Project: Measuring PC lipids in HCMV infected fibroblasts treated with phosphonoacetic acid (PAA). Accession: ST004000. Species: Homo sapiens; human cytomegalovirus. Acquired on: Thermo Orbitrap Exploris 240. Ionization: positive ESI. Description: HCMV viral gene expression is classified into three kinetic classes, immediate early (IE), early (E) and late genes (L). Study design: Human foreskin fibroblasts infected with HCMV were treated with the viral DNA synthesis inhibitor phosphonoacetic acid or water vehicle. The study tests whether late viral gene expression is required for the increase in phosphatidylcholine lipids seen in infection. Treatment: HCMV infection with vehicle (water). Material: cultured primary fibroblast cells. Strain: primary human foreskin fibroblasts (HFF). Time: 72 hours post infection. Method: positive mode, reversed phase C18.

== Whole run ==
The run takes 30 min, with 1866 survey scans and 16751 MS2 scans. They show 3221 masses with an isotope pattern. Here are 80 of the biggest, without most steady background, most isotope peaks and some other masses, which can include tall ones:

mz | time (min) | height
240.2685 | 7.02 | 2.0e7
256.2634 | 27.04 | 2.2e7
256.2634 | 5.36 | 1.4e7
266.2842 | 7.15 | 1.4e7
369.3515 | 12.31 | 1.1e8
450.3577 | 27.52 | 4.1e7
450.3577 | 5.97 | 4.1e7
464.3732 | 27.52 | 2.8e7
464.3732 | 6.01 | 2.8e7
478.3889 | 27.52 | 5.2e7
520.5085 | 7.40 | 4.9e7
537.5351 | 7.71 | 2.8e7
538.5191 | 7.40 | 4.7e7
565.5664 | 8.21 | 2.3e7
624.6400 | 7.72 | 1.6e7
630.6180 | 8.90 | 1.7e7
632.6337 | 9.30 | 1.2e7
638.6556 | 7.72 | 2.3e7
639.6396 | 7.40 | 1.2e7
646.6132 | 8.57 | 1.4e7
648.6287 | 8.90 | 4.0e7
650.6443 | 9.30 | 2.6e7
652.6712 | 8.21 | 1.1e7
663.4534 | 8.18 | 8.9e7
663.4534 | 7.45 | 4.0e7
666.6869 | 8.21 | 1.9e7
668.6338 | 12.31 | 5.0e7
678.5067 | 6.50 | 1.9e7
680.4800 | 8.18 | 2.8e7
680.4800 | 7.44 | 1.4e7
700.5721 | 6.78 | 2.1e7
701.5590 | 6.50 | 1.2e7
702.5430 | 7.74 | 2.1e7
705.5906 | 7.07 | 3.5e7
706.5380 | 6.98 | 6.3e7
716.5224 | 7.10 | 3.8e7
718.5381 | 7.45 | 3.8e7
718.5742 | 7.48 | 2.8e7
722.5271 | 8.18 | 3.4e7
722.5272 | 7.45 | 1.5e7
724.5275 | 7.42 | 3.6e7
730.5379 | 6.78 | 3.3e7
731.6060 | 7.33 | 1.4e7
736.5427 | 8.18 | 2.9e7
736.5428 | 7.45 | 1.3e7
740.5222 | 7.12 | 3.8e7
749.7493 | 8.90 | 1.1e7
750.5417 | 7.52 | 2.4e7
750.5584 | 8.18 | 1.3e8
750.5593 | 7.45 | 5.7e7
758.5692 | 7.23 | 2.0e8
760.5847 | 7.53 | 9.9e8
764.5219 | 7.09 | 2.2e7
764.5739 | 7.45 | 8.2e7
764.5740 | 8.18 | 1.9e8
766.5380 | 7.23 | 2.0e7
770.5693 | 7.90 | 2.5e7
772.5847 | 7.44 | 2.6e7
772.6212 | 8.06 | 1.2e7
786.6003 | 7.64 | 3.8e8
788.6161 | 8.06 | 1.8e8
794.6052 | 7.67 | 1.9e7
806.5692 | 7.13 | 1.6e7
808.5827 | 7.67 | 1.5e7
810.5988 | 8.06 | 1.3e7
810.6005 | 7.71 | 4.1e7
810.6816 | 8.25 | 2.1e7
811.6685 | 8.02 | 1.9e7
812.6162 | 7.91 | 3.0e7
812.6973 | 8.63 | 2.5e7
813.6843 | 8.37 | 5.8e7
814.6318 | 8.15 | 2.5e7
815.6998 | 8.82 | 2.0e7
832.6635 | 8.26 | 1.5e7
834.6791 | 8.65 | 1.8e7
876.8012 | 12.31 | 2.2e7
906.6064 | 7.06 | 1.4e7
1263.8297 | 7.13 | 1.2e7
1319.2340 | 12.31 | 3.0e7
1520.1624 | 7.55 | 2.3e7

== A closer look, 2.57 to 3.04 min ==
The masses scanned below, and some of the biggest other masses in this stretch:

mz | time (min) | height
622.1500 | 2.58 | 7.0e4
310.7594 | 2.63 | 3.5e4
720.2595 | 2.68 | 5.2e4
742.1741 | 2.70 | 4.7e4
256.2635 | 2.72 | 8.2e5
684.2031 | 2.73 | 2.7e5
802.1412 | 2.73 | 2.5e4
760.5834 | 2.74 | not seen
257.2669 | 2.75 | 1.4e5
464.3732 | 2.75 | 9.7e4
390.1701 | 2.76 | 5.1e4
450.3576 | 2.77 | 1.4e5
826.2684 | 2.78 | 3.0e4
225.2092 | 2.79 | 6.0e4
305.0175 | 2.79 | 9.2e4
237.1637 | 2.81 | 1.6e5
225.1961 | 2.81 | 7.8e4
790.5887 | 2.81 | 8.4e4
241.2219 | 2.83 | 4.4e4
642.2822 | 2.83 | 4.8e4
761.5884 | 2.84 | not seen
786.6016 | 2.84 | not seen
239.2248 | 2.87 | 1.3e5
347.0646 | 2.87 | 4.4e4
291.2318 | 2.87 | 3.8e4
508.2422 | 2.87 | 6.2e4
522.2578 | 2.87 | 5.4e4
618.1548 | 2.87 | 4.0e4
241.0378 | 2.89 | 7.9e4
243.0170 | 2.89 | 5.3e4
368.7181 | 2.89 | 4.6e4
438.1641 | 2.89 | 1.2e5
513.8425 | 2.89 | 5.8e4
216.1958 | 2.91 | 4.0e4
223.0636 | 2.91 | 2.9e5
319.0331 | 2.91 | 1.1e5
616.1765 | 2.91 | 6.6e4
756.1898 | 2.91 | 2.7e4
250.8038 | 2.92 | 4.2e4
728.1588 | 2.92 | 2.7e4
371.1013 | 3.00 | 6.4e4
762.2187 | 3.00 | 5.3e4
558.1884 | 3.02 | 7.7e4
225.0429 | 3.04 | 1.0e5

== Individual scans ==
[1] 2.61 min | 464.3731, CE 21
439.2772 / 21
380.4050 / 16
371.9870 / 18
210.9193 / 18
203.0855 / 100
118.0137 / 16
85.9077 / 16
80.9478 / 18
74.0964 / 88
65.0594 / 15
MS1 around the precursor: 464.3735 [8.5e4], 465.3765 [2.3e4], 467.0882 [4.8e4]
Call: Tentative composition C28H50NO4+.

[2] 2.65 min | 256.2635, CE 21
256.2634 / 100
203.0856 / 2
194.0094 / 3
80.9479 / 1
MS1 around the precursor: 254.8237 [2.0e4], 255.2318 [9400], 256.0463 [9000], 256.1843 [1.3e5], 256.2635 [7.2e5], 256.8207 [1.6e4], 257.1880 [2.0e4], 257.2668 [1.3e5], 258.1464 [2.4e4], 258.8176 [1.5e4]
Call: Composition C16H34NO+; not identified further. This scan alone may not settle the call.

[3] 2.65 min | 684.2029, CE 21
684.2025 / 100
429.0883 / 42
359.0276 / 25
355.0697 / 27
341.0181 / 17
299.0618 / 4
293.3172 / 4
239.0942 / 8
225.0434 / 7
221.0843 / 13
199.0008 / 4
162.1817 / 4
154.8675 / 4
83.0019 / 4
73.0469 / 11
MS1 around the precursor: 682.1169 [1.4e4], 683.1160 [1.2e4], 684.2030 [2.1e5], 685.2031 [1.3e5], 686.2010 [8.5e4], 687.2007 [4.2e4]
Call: Reads as siloxane background ion.

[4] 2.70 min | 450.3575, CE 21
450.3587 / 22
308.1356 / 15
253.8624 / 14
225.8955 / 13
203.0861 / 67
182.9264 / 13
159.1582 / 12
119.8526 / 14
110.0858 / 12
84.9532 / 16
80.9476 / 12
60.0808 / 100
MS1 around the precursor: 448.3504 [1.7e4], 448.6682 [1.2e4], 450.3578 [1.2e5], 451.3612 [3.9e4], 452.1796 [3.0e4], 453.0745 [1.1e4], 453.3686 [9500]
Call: Tentative composition C27H48NO4+. This scan alone may not settle the call.

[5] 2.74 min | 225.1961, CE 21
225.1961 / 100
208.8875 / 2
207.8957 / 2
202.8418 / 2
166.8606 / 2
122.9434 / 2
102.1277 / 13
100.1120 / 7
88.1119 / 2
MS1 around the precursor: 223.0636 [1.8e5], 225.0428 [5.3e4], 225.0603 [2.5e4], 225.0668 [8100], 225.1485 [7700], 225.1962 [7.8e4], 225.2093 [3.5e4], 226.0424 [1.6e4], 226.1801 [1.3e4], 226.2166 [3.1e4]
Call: Likely formula C13H24N2O ([M+H]+, ion C13H25N2O+). The spectrum may be mixed.
Annotated peaks:
88.1119 C5H14N+
100.1120 C6H14N+
102.1277 C6H16N+
225.1961 C13H25N2O+ precursor

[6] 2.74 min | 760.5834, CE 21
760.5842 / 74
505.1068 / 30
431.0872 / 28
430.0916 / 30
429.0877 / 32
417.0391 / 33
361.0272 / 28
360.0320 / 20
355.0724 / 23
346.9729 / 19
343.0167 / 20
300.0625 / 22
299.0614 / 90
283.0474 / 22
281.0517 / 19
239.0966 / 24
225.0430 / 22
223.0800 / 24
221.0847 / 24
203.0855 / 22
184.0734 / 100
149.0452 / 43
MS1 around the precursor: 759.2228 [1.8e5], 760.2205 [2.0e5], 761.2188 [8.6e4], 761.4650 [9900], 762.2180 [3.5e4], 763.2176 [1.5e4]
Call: Lipid: PC 34:1 (C42H82NO8P, [M+H]+).
Annotated peaks:
149.0452 C5H9O5+
184.0734 C5H15NO4P+
203.0855 C16H11+
760.5842 C42H83NO8P+ precursor

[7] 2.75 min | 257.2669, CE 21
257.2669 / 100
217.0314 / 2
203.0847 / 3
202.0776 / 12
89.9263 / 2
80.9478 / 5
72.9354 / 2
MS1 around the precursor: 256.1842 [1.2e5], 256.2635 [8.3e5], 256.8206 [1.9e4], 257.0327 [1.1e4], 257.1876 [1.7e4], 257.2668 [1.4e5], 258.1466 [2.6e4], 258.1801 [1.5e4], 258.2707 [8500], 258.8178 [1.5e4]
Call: Tentative composition C16H34NO+. The selected precursor is its M+1 isotope peak.

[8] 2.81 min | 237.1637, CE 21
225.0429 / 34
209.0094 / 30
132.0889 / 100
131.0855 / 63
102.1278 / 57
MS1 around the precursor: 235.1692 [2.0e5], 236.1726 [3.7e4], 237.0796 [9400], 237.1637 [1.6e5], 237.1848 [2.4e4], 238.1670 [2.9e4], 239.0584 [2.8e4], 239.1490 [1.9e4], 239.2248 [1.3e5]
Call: Composition C18H21+; not identified further. This scan alone may not settle the call. Some main peaks are unassigned, so the spectrum may be mixed.

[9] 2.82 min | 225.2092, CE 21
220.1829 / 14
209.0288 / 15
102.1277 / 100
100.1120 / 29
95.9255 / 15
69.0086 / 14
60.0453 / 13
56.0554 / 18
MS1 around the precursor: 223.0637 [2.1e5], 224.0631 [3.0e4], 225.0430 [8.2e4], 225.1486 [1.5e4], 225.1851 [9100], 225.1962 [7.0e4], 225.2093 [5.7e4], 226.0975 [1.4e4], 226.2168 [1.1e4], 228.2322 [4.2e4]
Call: Unknown. The spectrum may be mixed.

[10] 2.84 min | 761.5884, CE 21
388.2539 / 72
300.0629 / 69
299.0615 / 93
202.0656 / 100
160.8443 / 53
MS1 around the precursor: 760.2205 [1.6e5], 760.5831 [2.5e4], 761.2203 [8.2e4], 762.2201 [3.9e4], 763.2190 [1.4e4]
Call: Tentative composition C42H83NO8P+. The selected precursor is its M+1 isotope peak.

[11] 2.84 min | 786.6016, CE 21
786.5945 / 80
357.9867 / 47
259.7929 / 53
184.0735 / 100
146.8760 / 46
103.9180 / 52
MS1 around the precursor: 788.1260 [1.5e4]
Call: Fragments are those of a phosphatidylcholine. Mass fits PC 36:2, C44H84NO8P, as [M+H]+.
Annotated peaks:
184.0735 C5H15NO4P+
786.5945 C44H85NO8P+ precursor

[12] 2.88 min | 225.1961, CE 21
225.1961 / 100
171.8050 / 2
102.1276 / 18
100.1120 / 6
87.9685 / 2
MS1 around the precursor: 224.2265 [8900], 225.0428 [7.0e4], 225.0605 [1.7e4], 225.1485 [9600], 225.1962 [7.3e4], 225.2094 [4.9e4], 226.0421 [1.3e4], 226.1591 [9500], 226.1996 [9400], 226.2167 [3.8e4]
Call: Likely formula C13H24N2O ([M+H]+, ion C13H25N2O+). The spectrum may be mixed.
Annotated peaks:
100.1120 C6H14N+
102.1276 C6H16N+
225.1961 C13H25N2O+ precursor
Candidates for C13H24N2O [M+H]+, with the chance of each:
Dicyclohexylurea, O=C(NC1CCCCC1)NC1CCCCC1 (0.41)
something else (0.59)

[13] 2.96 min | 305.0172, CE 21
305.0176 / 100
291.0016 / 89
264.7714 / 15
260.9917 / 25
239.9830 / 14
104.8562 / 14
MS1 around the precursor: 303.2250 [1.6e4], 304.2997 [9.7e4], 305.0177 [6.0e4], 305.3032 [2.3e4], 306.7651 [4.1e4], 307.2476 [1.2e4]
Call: Ranked ion formulas (unconfirmed): C15H14BrO2+, score 0.30.

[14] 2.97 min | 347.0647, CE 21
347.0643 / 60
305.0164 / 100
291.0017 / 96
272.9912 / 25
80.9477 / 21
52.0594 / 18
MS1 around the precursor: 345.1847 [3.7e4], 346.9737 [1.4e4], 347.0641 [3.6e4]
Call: Precursor loses C4H8 to 291.0017. Ranked ion formulas (unconfirmed): C18H20BrO2+, score 0.11.

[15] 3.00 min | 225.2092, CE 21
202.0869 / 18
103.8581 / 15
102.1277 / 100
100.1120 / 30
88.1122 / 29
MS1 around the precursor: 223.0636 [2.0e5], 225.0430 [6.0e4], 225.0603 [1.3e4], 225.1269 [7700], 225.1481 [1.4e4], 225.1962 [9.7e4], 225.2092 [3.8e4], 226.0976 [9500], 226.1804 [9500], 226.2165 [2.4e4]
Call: Unknown. The spectrum may be mixed.

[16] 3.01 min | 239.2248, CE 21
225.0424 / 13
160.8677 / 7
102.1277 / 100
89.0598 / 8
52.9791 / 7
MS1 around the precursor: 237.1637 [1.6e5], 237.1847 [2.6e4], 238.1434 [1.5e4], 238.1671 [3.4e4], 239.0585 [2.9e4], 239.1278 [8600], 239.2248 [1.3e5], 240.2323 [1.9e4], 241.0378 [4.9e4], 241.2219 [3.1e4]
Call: Unknown.

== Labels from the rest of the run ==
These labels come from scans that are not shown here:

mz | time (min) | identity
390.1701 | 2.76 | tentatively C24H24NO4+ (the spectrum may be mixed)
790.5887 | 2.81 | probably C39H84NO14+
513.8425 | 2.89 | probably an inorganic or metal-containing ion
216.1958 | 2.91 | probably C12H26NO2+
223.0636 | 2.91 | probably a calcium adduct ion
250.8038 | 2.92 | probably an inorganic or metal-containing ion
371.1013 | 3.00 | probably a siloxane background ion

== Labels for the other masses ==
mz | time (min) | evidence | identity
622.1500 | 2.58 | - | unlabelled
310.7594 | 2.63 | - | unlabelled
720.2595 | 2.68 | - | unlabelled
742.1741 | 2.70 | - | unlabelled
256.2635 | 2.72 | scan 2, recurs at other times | probably C16H34NO+ (perhaps background, or a peak's tail)
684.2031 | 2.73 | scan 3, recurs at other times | probably a siloxane background ion (perhaps background, or a peak's tail)
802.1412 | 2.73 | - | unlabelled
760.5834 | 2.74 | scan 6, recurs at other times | PC 34:1, C42H82NO8P [M+H]+ (not in the survey scan, so doubtful) (perhaps background, or a peak's tail)
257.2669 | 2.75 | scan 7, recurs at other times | perhaps an isotope peak of C16H34NO+ (perhaps background, or a peak's tail)
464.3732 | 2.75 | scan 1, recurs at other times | tentatively C28H50NO4+ (perhaps background, or a peak's tail)
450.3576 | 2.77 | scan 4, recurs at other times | tentatively C27H48NO4+ (perhaps background, or a peak's tail)
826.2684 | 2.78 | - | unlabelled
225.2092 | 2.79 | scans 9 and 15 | unlabelled
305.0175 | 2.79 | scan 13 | unlabelled
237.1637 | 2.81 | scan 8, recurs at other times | probably C18H21+ (the spectrum may be mixed) (perhaps background, or a peak's tail)
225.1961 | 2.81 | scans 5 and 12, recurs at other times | probably C13H24N2O [M+H]+ (the spectrum may be mixed) (perhaps background, or a peak's tail)
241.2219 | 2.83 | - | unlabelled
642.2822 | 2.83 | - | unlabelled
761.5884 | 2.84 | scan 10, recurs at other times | perhaps an isotope peak of C42H83NO8P+ (not in the survey scan, so doubtful) (perhaps background, or a peak's tail)
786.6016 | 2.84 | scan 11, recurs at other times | PC 36:2, C44H84NO8P [M+H]+ (not in the survey scan, so doubtful) (perhaps background, or a peak's tail)
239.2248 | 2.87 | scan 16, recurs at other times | unlabelled (perhaps background, or a peak's tail)
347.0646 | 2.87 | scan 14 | unlabelled
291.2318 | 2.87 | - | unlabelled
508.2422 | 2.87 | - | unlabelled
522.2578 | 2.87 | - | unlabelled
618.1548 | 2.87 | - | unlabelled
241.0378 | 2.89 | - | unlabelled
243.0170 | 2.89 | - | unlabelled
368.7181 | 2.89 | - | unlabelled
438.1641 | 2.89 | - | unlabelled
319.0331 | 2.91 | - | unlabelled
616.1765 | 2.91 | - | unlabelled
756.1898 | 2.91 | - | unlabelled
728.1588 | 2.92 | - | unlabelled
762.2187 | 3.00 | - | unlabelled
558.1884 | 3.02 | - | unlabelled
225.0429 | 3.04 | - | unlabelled